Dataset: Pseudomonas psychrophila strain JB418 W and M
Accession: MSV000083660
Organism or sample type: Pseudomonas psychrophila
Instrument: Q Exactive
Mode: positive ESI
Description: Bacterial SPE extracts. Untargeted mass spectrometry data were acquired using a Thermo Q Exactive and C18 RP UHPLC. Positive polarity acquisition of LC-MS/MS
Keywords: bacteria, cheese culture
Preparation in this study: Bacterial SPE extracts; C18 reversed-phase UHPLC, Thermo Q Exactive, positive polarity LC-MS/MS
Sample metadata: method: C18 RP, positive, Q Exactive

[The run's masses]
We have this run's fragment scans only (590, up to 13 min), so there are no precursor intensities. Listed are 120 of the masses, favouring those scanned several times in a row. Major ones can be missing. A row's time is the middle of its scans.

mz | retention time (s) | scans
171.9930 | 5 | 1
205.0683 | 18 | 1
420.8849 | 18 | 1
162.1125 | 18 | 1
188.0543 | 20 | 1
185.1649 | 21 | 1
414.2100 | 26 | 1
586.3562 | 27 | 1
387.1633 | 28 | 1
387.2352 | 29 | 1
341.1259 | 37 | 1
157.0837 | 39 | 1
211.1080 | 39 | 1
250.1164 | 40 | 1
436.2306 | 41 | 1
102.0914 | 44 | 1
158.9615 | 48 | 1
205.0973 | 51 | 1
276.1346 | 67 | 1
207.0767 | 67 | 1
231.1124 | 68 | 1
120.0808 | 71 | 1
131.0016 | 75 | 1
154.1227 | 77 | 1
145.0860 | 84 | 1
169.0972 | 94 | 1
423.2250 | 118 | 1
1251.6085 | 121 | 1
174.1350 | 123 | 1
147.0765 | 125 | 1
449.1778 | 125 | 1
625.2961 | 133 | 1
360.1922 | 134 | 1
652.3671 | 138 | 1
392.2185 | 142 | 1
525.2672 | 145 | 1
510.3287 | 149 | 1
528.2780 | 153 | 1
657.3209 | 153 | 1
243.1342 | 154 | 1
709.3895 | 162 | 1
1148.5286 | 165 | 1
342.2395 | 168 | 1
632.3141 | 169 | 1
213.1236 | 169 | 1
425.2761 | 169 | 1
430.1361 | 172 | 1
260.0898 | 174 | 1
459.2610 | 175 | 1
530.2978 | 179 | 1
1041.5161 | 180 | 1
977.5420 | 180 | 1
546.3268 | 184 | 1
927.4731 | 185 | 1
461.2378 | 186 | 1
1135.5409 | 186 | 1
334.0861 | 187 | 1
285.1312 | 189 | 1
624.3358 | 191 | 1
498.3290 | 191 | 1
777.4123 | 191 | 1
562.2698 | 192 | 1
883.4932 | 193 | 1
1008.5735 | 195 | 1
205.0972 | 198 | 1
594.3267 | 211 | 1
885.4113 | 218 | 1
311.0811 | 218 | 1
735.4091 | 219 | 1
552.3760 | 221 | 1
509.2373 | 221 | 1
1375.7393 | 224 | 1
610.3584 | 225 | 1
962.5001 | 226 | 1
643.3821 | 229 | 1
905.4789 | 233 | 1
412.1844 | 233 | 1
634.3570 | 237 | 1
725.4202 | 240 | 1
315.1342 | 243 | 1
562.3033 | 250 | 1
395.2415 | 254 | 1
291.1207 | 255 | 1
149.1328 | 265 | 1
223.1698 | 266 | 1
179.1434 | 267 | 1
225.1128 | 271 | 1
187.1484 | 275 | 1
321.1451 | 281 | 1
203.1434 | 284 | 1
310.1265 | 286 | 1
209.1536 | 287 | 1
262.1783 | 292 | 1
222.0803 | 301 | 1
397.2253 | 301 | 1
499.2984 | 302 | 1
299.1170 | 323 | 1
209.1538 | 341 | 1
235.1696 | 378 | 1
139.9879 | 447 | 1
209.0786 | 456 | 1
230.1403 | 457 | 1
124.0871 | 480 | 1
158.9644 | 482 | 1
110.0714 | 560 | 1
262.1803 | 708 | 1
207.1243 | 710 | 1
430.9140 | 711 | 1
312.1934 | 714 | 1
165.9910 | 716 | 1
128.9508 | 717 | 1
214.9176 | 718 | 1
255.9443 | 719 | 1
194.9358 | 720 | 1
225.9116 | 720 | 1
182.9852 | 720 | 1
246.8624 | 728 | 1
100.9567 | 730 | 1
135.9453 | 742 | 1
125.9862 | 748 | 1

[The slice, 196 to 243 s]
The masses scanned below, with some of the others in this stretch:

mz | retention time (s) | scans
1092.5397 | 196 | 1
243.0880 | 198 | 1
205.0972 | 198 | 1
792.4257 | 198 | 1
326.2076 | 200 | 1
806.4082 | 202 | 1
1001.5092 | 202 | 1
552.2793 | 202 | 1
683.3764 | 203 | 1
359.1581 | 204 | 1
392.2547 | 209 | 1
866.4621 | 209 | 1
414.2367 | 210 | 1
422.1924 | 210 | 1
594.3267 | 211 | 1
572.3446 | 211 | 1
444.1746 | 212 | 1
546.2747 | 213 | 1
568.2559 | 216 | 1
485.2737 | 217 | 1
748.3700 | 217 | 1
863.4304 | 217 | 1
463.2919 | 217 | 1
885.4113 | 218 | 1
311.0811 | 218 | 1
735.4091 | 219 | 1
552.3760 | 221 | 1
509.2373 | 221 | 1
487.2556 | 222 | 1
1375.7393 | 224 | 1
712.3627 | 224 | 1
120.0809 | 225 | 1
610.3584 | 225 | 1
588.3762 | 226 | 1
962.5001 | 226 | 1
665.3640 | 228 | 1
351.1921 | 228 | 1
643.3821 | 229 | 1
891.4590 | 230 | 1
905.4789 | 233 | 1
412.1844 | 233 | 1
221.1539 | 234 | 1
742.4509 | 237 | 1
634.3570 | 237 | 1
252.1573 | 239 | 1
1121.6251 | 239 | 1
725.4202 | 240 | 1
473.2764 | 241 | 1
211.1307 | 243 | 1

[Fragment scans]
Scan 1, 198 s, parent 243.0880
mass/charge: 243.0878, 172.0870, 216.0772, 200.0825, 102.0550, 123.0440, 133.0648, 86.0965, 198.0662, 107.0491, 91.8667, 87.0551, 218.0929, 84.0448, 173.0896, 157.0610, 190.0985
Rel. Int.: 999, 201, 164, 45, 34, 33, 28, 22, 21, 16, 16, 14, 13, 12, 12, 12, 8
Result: [M+H]+ of C12H10N4O2. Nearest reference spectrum lumichrome, c1c(C)c(C)cc2nc3c(=O)[nH]c(=O)[nH]c3nc12; the fit is partial, so an isomer is as likely. Belongs to Organoheterocyclic compounds / Pteridines and derivatives.
Assigned peaks:
243.0878 = C12H11N4O2+ (precursor)
216.0772 = C11H10N3O2+ (loss of HCN)
200.0825 = C11H10N3O+ (loss of HNCO)
198.0662 = C11H8N3O+ (loss of CH3NO)
172.0870 = C10H10N3+ (loss of C2HNO2)

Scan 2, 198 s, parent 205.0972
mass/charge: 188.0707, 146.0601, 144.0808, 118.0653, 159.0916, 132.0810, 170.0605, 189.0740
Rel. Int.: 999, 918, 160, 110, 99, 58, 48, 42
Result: Level 2: Tryptophan | C11H12N2O2 | [M+H]+ | C(N)(Cc1c[nH]c2ccccc12)C(=O)O The spectrum does not separate it from O=C(O)CNCc1c[nH]c2ccccc12. (Organoheterocyclic compounds / Indoles and derivatives).
Assigned peaks:
188.0707 = C11H10NO2+ (loss of NH3)
170.0605 = C11H8NO+ (loss of H2O + NH3)
159.0916 = C10H11N2+ (loss of CH2O2)
146.0601 = C9H8NO+ (loss of C2H5NO)
144.0808 = C10H10N+ (loss of CH3NO2)
132.0810 = C9H10N+ (loss of C2H3NO2)
118.0653 = C8H8N+ (loss of C3H5NO2)

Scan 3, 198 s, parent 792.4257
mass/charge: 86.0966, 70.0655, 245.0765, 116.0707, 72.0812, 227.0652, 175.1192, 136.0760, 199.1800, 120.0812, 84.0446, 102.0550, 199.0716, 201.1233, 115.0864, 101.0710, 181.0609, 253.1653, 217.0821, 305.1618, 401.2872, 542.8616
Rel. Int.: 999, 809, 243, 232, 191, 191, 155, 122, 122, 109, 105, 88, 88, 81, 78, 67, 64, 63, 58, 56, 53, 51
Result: Fragments with one fitting formula: 136.0760 C8H10NO+, 120.0812 C8H10N+, 116.0707 C5H10NO2+, 115.0864 C5H11N2O+, 102.0550 C4H8NO2+, 101.0710 C4H9N2O+, 86.0966 C5H12N+, 84.0446 C4H6NO+, 72.0812 C4H10N+, 70.0655 C4H8N+. Possible markers: 86.0966 (leucine or isoleucine immonium), 70.0655 (proline immonium). No confident formula. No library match.

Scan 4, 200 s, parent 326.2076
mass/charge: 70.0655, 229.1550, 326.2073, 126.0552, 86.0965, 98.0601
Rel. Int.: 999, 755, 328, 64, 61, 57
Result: [M+H]+ of C16H27N3O4; a weak lead is Pro-Pro-Ile, CCC(C)C(NC(=O)C1CCCN1C(=O)C1CCCN1)C(=O)O or something close to it. Likely class: Polypeptides.
Ranked candidates for C16H27N3O4 [M+H]+:
Pro-Pro-Ile, CCC(C)C(NC(=O)C1CCCN1C(=O)C1CCCN1)C(=O)O: 0.05
Pro-Pro-Leu, CC(C)CC(NC(=O)C1CCCN1C(=O)C1CCCN1)C(=O)O: 0.05
something else: 0.90
Assigned peaks:
326.2073 = C16H28N3O4+ (precursor)
229.1550 = C11H21N2O3+ (loss of C5H7NO)
126.0552 = C6H8NO2+
98.0601 = C5H8NO+
86.0965 = C5H12N+
70.0655 = C4H8N+

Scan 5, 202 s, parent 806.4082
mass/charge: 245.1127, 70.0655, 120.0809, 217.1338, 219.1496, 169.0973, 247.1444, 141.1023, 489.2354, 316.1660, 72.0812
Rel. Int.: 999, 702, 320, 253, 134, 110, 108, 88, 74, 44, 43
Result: [M+H]+ of C41H55N7O10; probably CC(NC(=O)C(NC(=O)C(N)Cc1ccccc1)C(C)C)C(=O)N1CCCC1C(=O)NC(Cc1ccccc1)C(=O)N1CCCC1C(=O)NC(CCC(=O)O)C(=O)O or a near isomer. Likely class: Carboxylic acids and derivatives.
Assigned peaks:
489.2354 = C24H33N4O7+
316.1660 = C17H22N3O3+
247.1444 = C14H19N2O2+
245.1127 = C10H17N2O5+
219.1496 = C13H19N2O+
217.1338 = C13H17N2O+
169.0973 = C8H13N2O2+
141.1023 = C7H13N2O+
120.0809 = C8H10N+
72.0812 = C4H10N+
70.0655 = C4H8N+

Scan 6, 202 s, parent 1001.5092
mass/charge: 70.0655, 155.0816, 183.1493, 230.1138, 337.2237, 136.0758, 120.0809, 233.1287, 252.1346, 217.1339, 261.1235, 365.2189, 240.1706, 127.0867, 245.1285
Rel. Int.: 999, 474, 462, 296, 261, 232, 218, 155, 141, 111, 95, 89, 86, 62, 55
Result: [M+H]+ of C50H68N10O12; a weak lead is CCC(C)C(NC(=O)C1CCCN1C(=O)CNC(=O)C1CCCN1C(=O)C(Cc1ccccc1)NC(=O)C1CCCN1C(=O)C(N)Cc1ccc(O)cc1)C(=O)N1CCCC1C(=O)NC(CC(N)=O)C(=O)O or something close to it.
Ranked candidates for C50H68N10O12 [M+H]+:
CCC(C)C(NC(=O)C1CCCN1C(=O)CNC(=O)C1CCCN1C(=O)C(Cc1ccccc1)NC(=O)C1CCCN1C(=O)C(N)Cc1ccc(O)cc1)C(=O)N1CCCC1C(=O)NC(CC(N)=O)C(=O)O: 0.41
something else: 0.59
Assigned peaks:
337.2237 = C17H29N4O3+
261.1235 = C14H17N2O3+
252.1346 = C12H18N3O3+
245.1285 = C14H17N2O2+
240.1706 = C12H22N3O2+
233.1287 = C13H17N2O2+
230.1138 = C9H16N3O4+
217.1339 = C13H17N2O+
183.1493 = C10H19N2O+
155.0816 = C7H11N2O2+
136.0758 = C8H10NO+
127.0867 = C6H11N2O+
120.0809 = C8H10N+
70.0655 = C4H8N+

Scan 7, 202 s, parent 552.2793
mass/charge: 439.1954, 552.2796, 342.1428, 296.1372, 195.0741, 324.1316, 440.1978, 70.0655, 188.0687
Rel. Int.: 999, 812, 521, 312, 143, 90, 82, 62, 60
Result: Likely formula C27H39N5O6 ([M+Na]+, ion C27H39N5NaO6+).
Ranked candidates for C27H39N5O6 [M+Na]+:
CCC(C)C(NC(=O)C1CCCN1C(=O)C(Cc1ccccc1)NC(=O)CNC(=O)C1CCCN1)C(=O)O (in silico): 0.07
CCC(C)C(NC(=O)C1CCCN1C(=O)C(Cc1ccccc1)NC(=O)C1CCCN1C(=O)CN)C(=O)O: 0.04
CC(C)CC(NC(=O)C1CCCN1C(=O)C(Cc1ccccc1)NC(=O)CNC(=O)C1CCCN1)C(=O)O (in silico): 0.03
something else: 0.86
Assigned peaks:
552.2796 = C27H39N5NaO6+ (precursor)
439.1954 = C21H28N4NaO5+ (loss of C6H11NO)
342.1428 = C16H21N3NaO4+
324.1316 = C16H19N3NaO3+
296.1372 = C15H19N3NaO2+
195.0741 = C7H12N2NaO3+
188.0687 = C9H11NNaO2+
70.0655 = C4H8N+

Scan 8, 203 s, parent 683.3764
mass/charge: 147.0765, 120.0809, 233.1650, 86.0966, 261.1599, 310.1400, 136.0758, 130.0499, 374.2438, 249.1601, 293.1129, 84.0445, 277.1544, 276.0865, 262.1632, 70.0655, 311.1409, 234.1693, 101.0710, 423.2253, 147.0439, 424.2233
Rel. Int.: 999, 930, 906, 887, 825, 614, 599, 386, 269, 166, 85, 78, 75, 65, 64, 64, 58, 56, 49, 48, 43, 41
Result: Likely formula C35H50N6O8 ([M+H]+, ion C35H51N6O8+).
Assigned peaks:
424.2233 = C24H30N3O4+
374.2438 = C21H32N3O3+
310.1400 = C14H20N3O5+
293.1129 = C14H17N2O5+
277.1544 = C15H21N2O3+
276.0865 = C14H14NO5+
261.1599 = C15H21N2O2+
249.1601 = C14H21N2O2+
233.1650 = C14H21N2O+
147.0765 = C5H11N2O3+
147.0439 = C9H7O2+
136.0758 = C8H10NO+
130.0499 = C5H8NO3+
120.0809 = C8H10N+
101.0710 = C4H9N2O+
86.0966 = C5H12N+
84.0445 = C4H6NO+
70.0655 = C4H8N+

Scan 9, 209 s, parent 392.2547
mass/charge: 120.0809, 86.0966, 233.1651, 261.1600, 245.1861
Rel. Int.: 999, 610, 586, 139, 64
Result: [M+H]+ of C21H33N3O4; a weak lead is Phe-Leu-Leu, CC(C)CC(NC(=O)C(CC(C)C)NC(=O)C(N)Cc1ccccc1)C(=O)O or something close to it. Likely class: Polypeptides.
Ranked candidates for C21H33N3O4 [M+H]+:
Phe-Leu-Leu, CC(C)CC(NC(=O)C(CC(C)C)NC(=O)C(N)Cc1ccccc1)C(=O)O: 0.34
Phe-Leu-Ile, CCC(C)C(NC(=O)C(CC(C)C)NC(=O)C(N)Cc1ccccc1)C(=O)O: 0.14
Phe-Ile-Leu, CCC(C)C(NC(=O)C(N)Cc1ccccc1)C(=O)NC(CC(C)C)C(=O)O: 0.08
Phe-Ile-Ile, CCC(C)C(NC(=O)C(NC(=O)C(N)Cc1ccccc1)C(C)CC)C(=O)O: 0.05
something else: 0.39
Assigned peaks:
261.1600 = C15H21N2O2+ (loss of C6H13NO2)
245.1861 = C12H25N2O3+ (loss of C9H9NO)
233.1651 = C14H21N2O+ (loss of C7H13NO3)
120.0809 = C8H10N+
86.0966 = C5H12N+

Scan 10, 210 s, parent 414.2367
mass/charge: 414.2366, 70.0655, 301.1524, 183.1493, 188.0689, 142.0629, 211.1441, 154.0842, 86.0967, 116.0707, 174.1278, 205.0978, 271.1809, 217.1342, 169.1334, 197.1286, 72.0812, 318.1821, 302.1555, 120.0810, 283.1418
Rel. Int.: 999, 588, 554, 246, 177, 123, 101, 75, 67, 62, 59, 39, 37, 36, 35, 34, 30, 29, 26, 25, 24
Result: Appears at about the same time as scan 9, and the two masses fit one molecule, C21H33N3O4, as [M+H]+ there and [M+Na]+ here. From this scan alone: [M+Na]+ of C21H33N3O4; a weak lead is Leu-Ile-Phe, CCC(C)C(NC(=O)C(N)CC(C)C)C(=O)NC(Cc1ccccc1)C(=O)O or something close to it. Likely class: Polypeptides.
Assigned peaks:
414.2366 = C21H33N3NaO4+ (precursor)
301.1524 = C15H22N2NaO3+ (loss of C6H11NO)
283.1418 = C15H20N2NaO2+ (loss of C6H13NO2)
271.1809 = C17H23N2O+ (loss of C4H10NNaO3)
217.1342 = C13H17N2O+ (loss of C8H16NNaO3)
211.1441 = C11H19N2O2+
205.0978 = C11H13N2O2+
197.1286 = C10H17N2O2+
188.0689 = C9H11NNaO2+
183.1493 = C10H19N2O+
174.1278 = C12H16N+
169.1334 = C9H17N2O+
154.0842 = C6H13NNaO2+
142.0629 = C8H9NNa+
120.0810 = C8H10N+
116.0707 = C5H10NO2+
86.0967 = C5H12N+
72.0812 = C4H10N+
70.0655 = C4H8N+

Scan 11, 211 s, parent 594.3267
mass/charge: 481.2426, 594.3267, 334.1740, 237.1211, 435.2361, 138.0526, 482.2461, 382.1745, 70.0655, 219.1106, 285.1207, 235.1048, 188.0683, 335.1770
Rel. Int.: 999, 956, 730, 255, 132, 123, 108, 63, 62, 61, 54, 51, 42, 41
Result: [M+Na]+ of C30H45N5O6; a weak lead is CC(C)CC(NC(=O)C(Cc1ccccc1)NC(=O)C1CCCN1C(=O)C1CCCN1C(=O)C(N)C(C)C)C(=O)O or something close to it. Likely class: Polypeptides.
Ranked candidates for C30H45N5O6 [M+Na]+:
CC(C)CC(NC(=O)C(Cc1ccccc1)NC(=O)C1CCCN1C(=O)C1CCCN1C(=O)C(N)C(C)C)C(=O)O: 0.37
CCC(C)C(NC(=O)C(Cc1ccccc1)NC(=O)C1CCCN1C(=O)C1CCCN1C(=O)C(N)C(C)C)C(=O)O (in silico): 0.07
something else: 0.56
Assigned peaks:
594.3267 = C30H45N5NaO6+ (precursor)
481.2426 = C24H34N4NaO5+ (loss of C6H11NO)
435.2361 = C23H32N4NaO3+ (loss of C7H13NO3)
382.1745 = C19H25N3NaO4+
334.1740 = C15H25N3NaO4+
285.1207 = C14H18N2NaO3+
237.1211 = C10H18N2NaO3+
219.1106 = C10H16N2NaO2+
188.0683 = C9H11NNaO2+
138.0526 = C5H9NNaO2+
70.0655 = C4H8N+

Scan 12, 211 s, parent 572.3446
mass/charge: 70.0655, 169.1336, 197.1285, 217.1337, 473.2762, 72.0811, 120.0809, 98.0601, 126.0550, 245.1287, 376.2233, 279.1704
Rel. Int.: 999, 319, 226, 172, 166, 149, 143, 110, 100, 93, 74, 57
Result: Appears at about the same time as scan 11, and the two masses fit one molecule, C30H45N5O6, as [M+Na]+ there and [M+H]+ here. [M+H]+ of C30H45N5O6; a weak lead is CC(C)CC(NC(=O)C(Cc1ccccc1)NC(=O)C1CCCN1C(=O)C1CCCN1C(=O)C(N)C(C)C)C(=O)O or something close to it. Likely class: Polypeptides.
Assigned peaks:
473.2762 = C25H37N4O5+ (loss of C5H9NO)
376.2233 = C20H30N3O4+ (loss of C10H16N2O2)
279.1704 = C15H23N2O3+
245.1287 = C14H17N2O2+
217.1337 = C13H17N2O+
197.1285 = C10H17N2O2+
169.1336 = C9H17N2O+
126.0550 = C6H8NO2+
120.0809 = C8H10N+
98.0601 = C5H8NO+
72.0811 = C4H10N+
70.0655 = C4H8N+

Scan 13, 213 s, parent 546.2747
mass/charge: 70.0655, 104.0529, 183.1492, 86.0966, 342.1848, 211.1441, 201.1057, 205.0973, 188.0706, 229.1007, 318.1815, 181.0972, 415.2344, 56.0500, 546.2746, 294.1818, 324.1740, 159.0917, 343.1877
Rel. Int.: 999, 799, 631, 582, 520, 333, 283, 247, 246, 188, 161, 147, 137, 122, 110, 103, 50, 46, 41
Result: Likely formula C27H39N5O5S ([M+H]+, ion C27H40N5O5S+).
Ranked candidates for C27H39N5O5S [M+H]+:
CSCCC(N)C(=O)N1CCCC1C(=O)NC(CC(C)C)C(=O)NC(Cc1c[nH]c2ccccc12)C(=O)O (in silico): 0.08
CCC(C)C(NC(=O)C1CCCN1C(=O)C(N)CCSC)C(=O)NC(Cc1c[nH]c2ccccc12)C(=O)O (in silico): 0.06
something else: 0.86
Assigned peaks:
546.2746 = C27H40N5O5S+ (precursor)
415.2344 = C22H31N4O4+ (loss of C5H9NOS)
318.1815 = C17H24N3O3+
294.1818 = C15H24N3O3+
211.1441 = C11H19N2O2+
205.0973 = C11H13N2O2+
201.1057 = C9H17N2OS+
188.0706 = C11H10NO2+
183.1492 = C10H19N2O+
181.0972 = C9H13N2O2+
159.0917 = C10H11N2+
104.0529 = C4H10NS+
86.0966 = C5H12N+
70.0655 = C4H8N+
56.0500 = C3H6N+

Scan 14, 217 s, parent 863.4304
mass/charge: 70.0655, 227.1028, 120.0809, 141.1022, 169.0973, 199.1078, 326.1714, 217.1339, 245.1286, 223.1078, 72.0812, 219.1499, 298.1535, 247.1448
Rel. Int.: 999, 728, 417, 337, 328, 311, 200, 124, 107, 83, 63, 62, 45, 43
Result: Ion formula C43H59N8O11+; adduct and structure open. Likely class: Polypeptides.
Assigned peaks:
326.1714 = C15H24N3O5+
247.1448 = C14H19N2O2+
245.1286 = C14H17N2O2+
227.1028 = C10H15N2O4+
223.1078 = C11H15N2O3+
219.1499 = C13H19N2O+
217.1339 = C13H17N2O+
199.1078 = C9H15N2O3+
169.0973 = C8H13N2O2+
141.1022 = C7H13N2O+
120.0809 = C8H10N+
72.0812 = C4H10N+
70.0655 = C4H8N+

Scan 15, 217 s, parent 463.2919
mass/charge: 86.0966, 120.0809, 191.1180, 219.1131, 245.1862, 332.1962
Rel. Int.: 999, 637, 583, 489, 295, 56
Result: Likely formula C24H38N4O5 ([M+H]+, ion C24H39N4O5+). Likely class: Polypeptides.
Ranked candidates for C24H38N4O5 [M+H]+:
CC(C)CC(NC(=O)C(CC(C)C)NC(=O)C(Cc1ccccc1)NC(=O)C(C)N)C(=O)O (in silico): 0.14
CCC(C)C(NC(=O)C(CC(C)C)NC(=O)C(Cc1ccccc1)NC(=O)C(C)N)C(=O)O (in silico): 0.04
something else: 0.82
Assigned peaks:
332.1962 = C18H26N3O3+ (loss of C6H13NO2)
245.1862 = C12H25N2O3+
219.1131 = C12H15N2O2+
191.1180 = C11H15N2O+
120.0809 = C8H10N+
86.0966 = C5H12N+

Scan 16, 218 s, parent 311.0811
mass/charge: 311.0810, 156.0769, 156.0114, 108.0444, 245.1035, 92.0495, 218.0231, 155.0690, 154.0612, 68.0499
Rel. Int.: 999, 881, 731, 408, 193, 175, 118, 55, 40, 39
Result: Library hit: Sulfadimethoxine; C12H14N4O4S; [M+H]+; O(C)c1nc(NS(=O)(=O)c2ccc(N)cc2)cc(OC)n1. Ambiguous: Sulfadoxine (COc1ncnc(NS(=O)(=O)c2ccc(N)cc2)c1OC) fits too. Belongs to Benzenoids > Benzene and substituted derivatives.
Assigned peaks:
311.0810 = C12H15N4O4S+ (precursor)
245.1035 = C12H13N4O2+ (loss of H2O2S)
218.0231 = C6H8N3O4S+ (loss of C6H7N)
156.0769 = C6H10N3O2+ (loss of C6H5NO2S)
156.0114 = C6H6NO2S+ (loss of C6H9N3O2)
154.0612 = C6H8N3O2+ (loss of C6H7NO2S)
108.0444 = C6H6NO+
92.0495 = C6H6N+

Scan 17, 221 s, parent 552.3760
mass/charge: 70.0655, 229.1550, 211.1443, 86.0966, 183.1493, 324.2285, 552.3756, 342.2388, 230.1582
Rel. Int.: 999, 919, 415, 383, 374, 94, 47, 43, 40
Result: Likely formula C28H49N5O6 ([M+H]+, ion C28H50N5O6+). Likely class: Carboxylic acids and derivatives.
Ranked candidates for C28H49N5O6 [M+H]+:
CC(C)CC(N)C(=O)N1CCCC1C(=O)NC(CC(C)C)C(=O)N1CCCC1C(=O)NC(CC(C)C)C(=O)O: 0.22
CCC(C)C(N)C(=O)N1CCCC1C(=O)NC(C(=O)N1CCCC1C(=O)NC(C(=O)O)C(C)CC)C(C)CC (in silico): 0.14
something else: 0.64
Assigned peaks:
552.3756 = C28H50N5O6+ (precursor)
342.2388 = C17H32N3O4+
324.2285 = C17H30N3O3+
229.1550 = C11H21N2O3+
211.1443 = C11H19N2O2+
183.1493 = C10H19N2O+
86.0966 = C5H12N+
70.0655 = C4H8N+

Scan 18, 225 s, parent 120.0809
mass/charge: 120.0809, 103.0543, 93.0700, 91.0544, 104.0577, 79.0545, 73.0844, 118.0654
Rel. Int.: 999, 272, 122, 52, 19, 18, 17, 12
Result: Ion formula C8H10N+; adduct and structure open. Possibly formed in the source.
Assigned peaks:
120.0809 = C8H10N+ (precursor)
103.0543 = C8H7+ (loss of NH3)
93.0700 = C7H9+ (loss of HCN)
91.0544 = C7H7+ (loss of CH3N)
79.0545 = C6H7+ (loss of C2H3N)

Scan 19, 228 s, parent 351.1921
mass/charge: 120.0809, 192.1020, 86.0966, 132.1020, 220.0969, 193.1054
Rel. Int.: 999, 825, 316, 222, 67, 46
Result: Likely formula C18H26N2O5 ([M+H]+, ion C18H27N2O5+). Likely class: Carboxylic acids and derivatives.
Assigned peaks:
220.0969 = C12H14NO3+ (loss of C6H13NO2)
192.1020 = C11H14NO2+ (loss of C7H13NO3)
132.1020 = C6H14NO2+
120.0809 = C8H10N+
86.0966 = C5H12N+

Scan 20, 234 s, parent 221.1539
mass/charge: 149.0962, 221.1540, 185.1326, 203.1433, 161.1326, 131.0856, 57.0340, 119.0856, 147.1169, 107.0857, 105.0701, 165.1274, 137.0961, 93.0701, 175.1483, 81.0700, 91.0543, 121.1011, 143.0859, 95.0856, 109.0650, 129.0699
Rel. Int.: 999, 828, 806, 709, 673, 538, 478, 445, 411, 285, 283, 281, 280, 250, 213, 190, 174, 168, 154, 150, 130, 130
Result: Ion formula C14H21O2+; adduct and structure open.
Assigned peaks:
221.1540 = C14H21O2+ (precursor)
203.1433 = C14H19O+ (loss of H2O)
185.1326 = C14H17+ (loss of 2 H2O)
175.1483 = C13H19+ (loss of CH2O2)
165.1274 = C11H17O+ (loss of C3H4O)
161.1326 = C12H17+ (loss of C2H4O2)
149.0962 = C10H13O+ (loss of C4H8O)
147.1169 = C11H15+ (loss of C3H6O2)
143.0859 = C11H11+
137.0961 = C9H13O+ (loss of C5H8O)
131.0856 = C10H11+ (loss of C4H10O2)
121.1011 = C9H13+ (loss of C5H8O2)
119.0856 = C9H11+ (loss of C5H10O2)
109.0650 = C7H9O+ (loss of C7H12O)
107.0857 = C8H11+ (loss of C6H10O2)
105.0701 = C8H9+ (loss of C6H12O2)
95.0856 = C7H11+ (loss of C7H10O2)
93.0701 = C7H9+ (loss of C7H12O2)
91.0543 = C7H7+ (loss of C7H14O2)
81.0700 = C6H9+ (loss of C8H12O2)
57.0340 = C3H5O+ (loss of C11H16O)

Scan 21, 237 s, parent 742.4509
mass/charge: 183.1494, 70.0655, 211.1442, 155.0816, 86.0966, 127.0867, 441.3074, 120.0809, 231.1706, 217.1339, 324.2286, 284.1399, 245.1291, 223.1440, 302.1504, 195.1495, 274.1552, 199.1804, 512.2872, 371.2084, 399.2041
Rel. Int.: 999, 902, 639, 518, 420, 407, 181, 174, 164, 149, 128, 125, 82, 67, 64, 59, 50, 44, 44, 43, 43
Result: Likely formula C38H59N7O8 ([M+H]+, ion C38H60N7O8+). Likely class: Polypeptides.
Ranked candidates for C38H59N7O8 [M+H]+:
CCC(C)C(NC(=O)C(NC(=O)C1CCCN1C(=O)C(Cc1ccccc1)NC(=O)C1CCCN1C(=O)CN)C(C)CC)C(=O)NC(C(=O)O)C(C)C: 0.48
CCC(C)C(NC(=O)C1CCCN1C(=O)C(Cc1ccccc1)NC(=O)C1CCCN1C(=O)CN)C(=O)NC(CC(C)C)C(=O)NC(C(=O)O)C(C)C: 0.12
something else: 0.40
Assigned peaks:
512.2872 = C27H38N5O5+
441.3074 = C22H41N4O5+
371.2084 = C20H27N4O3+
324.2286 = C17H30N3O3+
302.1504 = C16H20N3O3+
284.1399 = C16H18N3O2+
274.1552 = C15H20N3O2+
245.1291 = C14H17N2O2+
231.1706 = C11H23N2O3+
223.1440 = C12H19N2O2+
217.1339 = C13H17N2O+
211.1442 = C11H19N2O2+
199.1804 = C11H23N2O+
195.1495 = C11H19N2O+
183.1494 = C10H19N2O+
155.0816 = C7H11N2O2+
127.0867 = C6H11N2O+
120.0809 = C8H10N+
86.0966 = C5H12N+
70.0655 = C4H8N+

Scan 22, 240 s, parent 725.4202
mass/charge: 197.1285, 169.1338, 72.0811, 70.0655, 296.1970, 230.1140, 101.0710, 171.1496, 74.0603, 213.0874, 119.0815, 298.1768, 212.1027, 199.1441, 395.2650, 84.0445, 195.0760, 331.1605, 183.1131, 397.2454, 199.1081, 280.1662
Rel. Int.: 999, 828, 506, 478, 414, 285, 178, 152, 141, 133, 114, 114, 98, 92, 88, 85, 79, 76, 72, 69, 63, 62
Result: Likely formula C33H56N8O10 ([M+H]+, ion C33H57N8O10+).
Assigned peaks:
296.1970 = C15H26N3O3+
280.1662 = C14H22N3O3+
230.1140 = C9H16N3O4+
213.0874 = C9H13N2O4+
212.1027 = C9H14N3O3+
199.1441 = C10H19N2O2+
199.1081 = C9H15N2O3+
197.1285 = C10H17N2O2+
195.0760 = C9H11N2O3+
183.1131 = C9H15N2O2+
171.1496 = C9H19N2O+
169.1338 = C9H17N2O+
119.0815 = C4H11N2O2+
101.0710 = C4H9N2O+
84.0445 = C4H6NO+
74.0603 = C3H8NO+
72.0811 = C4H10N+
70.0655 = C4H8N+

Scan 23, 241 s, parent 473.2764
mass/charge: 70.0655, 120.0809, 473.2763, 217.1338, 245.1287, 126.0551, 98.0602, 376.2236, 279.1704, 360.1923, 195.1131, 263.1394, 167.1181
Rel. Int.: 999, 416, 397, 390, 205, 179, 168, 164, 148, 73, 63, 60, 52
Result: Likely formula C25H36N4O5 ([M+H]+, ion C25H37N4O5+). Likely class: Polypeptides.
Ranked candidates for C25H36N4O5 [M+H]+:
CC(C)CC(NC(=O)C(Cc1ccccc1)NC(=O)C1CCCN1C(=O)C1CCCN1)C(=O)O (in silico): 0.16
CCC(C)C(NC(=O)C(Cc1ccccc1)NC(=O)C1CCCN1C(=O)C1CCCN1)C(=O)O (in silico): 0.07
something else: 0.77
Assigned peaks:
473.2763 = C25H37N4O5+ (precursor)
376.2236 = C20H30N3O4+ (loss of C5H7NO)
360.1923 = C19H26N3O4+ (loss of C6H11NO)
279.1704 = C15H23N2O3+ (loss of C10H14N2O2)
263.1394 = C14H19N2O3+
245.1287 = C14H17N2O2+
217.1338 = C13H17N2O+
195.1131 = C10H15N2O2+
167.1181 = C9H15N2O+
126.0551 = C6H8NO2+
120.0809 = C8H10N+
98.0602 = C5H8NO+
70.0655 = C4H8N+

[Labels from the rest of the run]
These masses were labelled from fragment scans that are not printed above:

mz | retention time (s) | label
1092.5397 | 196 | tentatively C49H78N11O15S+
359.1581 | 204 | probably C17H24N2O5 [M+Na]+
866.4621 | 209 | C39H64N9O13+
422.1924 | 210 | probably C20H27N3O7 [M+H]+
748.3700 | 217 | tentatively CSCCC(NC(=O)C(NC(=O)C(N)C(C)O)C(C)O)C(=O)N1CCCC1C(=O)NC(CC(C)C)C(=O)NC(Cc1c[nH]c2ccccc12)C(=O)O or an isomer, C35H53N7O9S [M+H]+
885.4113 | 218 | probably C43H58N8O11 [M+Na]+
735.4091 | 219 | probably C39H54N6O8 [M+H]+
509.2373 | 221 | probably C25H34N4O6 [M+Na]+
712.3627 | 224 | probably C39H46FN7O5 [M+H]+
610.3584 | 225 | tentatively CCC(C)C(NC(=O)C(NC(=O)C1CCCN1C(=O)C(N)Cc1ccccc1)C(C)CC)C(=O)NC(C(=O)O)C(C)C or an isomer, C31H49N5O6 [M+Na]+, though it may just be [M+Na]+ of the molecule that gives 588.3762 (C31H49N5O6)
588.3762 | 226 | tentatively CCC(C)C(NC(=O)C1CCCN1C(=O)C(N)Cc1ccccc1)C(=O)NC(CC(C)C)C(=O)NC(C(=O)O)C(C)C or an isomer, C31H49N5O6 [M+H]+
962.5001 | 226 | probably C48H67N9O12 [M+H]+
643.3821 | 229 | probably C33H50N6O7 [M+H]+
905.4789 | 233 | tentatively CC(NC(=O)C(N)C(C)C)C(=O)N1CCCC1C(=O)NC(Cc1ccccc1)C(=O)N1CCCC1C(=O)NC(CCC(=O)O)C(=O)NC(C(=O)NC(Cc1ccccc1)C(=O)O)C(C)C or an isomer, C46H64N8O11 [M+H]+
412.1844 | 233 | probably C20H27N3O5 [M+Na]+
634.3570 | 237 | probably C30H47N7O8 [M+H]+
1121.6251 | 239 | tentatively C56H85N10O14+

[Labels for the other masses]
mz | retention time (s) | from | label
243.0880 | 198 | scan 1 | tentatively lumichrome or an isomer, C12H10N4O2 [M+H]+
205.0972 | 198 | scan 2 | putatively Tryptophan or an isomer, C11H12N2O2 [M+H]+
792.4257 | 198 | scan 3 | unassigned
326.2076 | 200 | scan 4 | tentatively Pro-Pro-Ile or an isomer, C16H27N3O4 [M+H]+
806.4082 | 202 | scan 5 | likely CC(NC(=O)C(NC(=O)C(N)Cc1ccccc1)C(C)C)C(=O)N1CCCC1C(=O)NC(Cc1ccccc1)C(=O)N1CCCC1C(=O)NC(CCC(=O)O)C(=O)O or an isomer, C41H55N7O10 [M+H]+
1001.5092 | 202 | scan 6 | tentatively CCC(C)C(NC(=O)C1CCCN1C(=O)CNC(=O)C1CCCN1C(=O)C(Cc1ccccc1)NC(=O)C1CCCN1C(=O)C(N)Cc1ccc(O)cc1)C(=O)N1CCCC1C(=O)NC(CC(N)=O)C(=O)O or an isomer, C50H68N10O12 [M+H]+
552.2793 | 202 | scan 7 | probably C27H39N5O6 [M+Na]+
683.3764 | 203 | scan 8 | probably C35H50N6O8 [M+H]+
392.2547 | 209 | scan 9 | tentatively Phe-Leu-Leu or an isomer, C21H33N3O4 [M+H]+
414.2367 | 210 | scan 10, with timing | tentatively Leu-Ile-Phe or an isomer, C21H33N3O4 [M+Na]+, though it may just be [M+Na]+ of the molecule that gives 392.2547 (tentatively Phe-Leu-Leu or an isomer)
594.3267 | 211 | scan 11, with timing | probably [M+Na]+ of the molecule that gives 572.3446 (C30H45N5O6)
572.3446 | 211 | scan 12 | tentatively CC(C)CC(NC(=O)C(Cc1ccccc1)NC(=O)C1CCCN1C(=O)C1CCCN1C(=O)C(N)C(C)C)C(=O)O or an isomer, C30H45N5O6 [M+H]+
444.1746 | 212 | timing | probably [M+Na]+ of the molecule that gives 422.1924 (C20H27N3O7)
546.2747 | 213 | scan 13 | probably C27H39N5O5S [M+H]+
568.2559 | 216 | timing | probably [M+Na]+ of the molecule that gives 546.2747 (C27H39N5O5S)
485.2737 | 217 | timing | probably [M+Na]+ of the molecule that gives 463.2919 (C24H38N4O5)
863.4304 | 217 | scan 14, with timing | probably [M+H]+ of the molecule that gives 885.4113 (C43H58N8O11)
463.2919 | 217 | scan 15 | probably C24H38N4O5 [M+H]+
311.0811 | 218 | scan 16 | putatively Sulfadimethoxine or an isomer, C12H14N4O4S [M+H]+, often an added standard
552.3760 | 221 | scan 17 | probably C28H49N5O6 [M+H]+
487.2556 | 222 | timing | probably [M+H]+ of the molecule that gives 509.2373 (C25H34N4O6)
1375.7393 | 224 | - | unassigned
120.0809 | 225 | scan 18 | C8H10N+
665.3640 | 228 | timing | probably [M+Na]+ of the molecule that gives 643.3821 (C33H50N6O7)
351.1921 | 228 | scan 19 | probably C18H26N2O5 [M+H]+
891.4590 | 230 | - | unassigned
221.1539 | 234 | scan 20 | C14H21O2+
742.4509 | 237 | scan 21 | probably C38H59N7O8 [M+H]+
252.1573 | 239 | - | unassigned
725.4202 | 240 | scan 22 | probably C33H56N8O10 [M+H]+
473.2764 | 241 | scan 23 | probably C25H36N4O5 [M+H]+
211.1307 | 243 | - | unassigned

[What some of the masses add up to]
- At 210 s, 2 masses probably come from one molecule, C20H27N3O7: 422.1924 [M+H]+ and 444.1746 [M+Na]+.
- At 211 s, 2 masses probably come from one molecule, tentatively CC(C)CC(NC(=O)C(Cc1ccccc1)NC(=O)C1CCCN1C(=O)C1CCCN1C(=O)C(N)C(C)C)C(=O)O or an isomer (C30H45N5O6): 572.3446 [M+H]+ and 594.3267 [M+Na]+.
- At 213 s, 2 masses probably come from one molecule, C27H39N5O5S: 546.2747 [M+H]+ and 568.2559 [M+Na]+.
- At 217 s, 2 masses probably come from one molecule, C24H38N4O5: 463.2919 [M+H]+ and 485.2737 [M+Na]+.
- At 218 s, 2 masses probably come from one molecule, C43H58N8O11: 885.4113 [M+Na]+ and 863.4304 [M+H]+.
- At 221 s, 2 masses probably come from one molecule, C25H34N4O6: 509.2373 [M+Na]+ and 487.2556 [M+H]+.
- At 229 s, 2 masses probably come from one molecule, C33H50N6O7: 643.3821 [M+H]+ and 665.3640 [M+Na]+.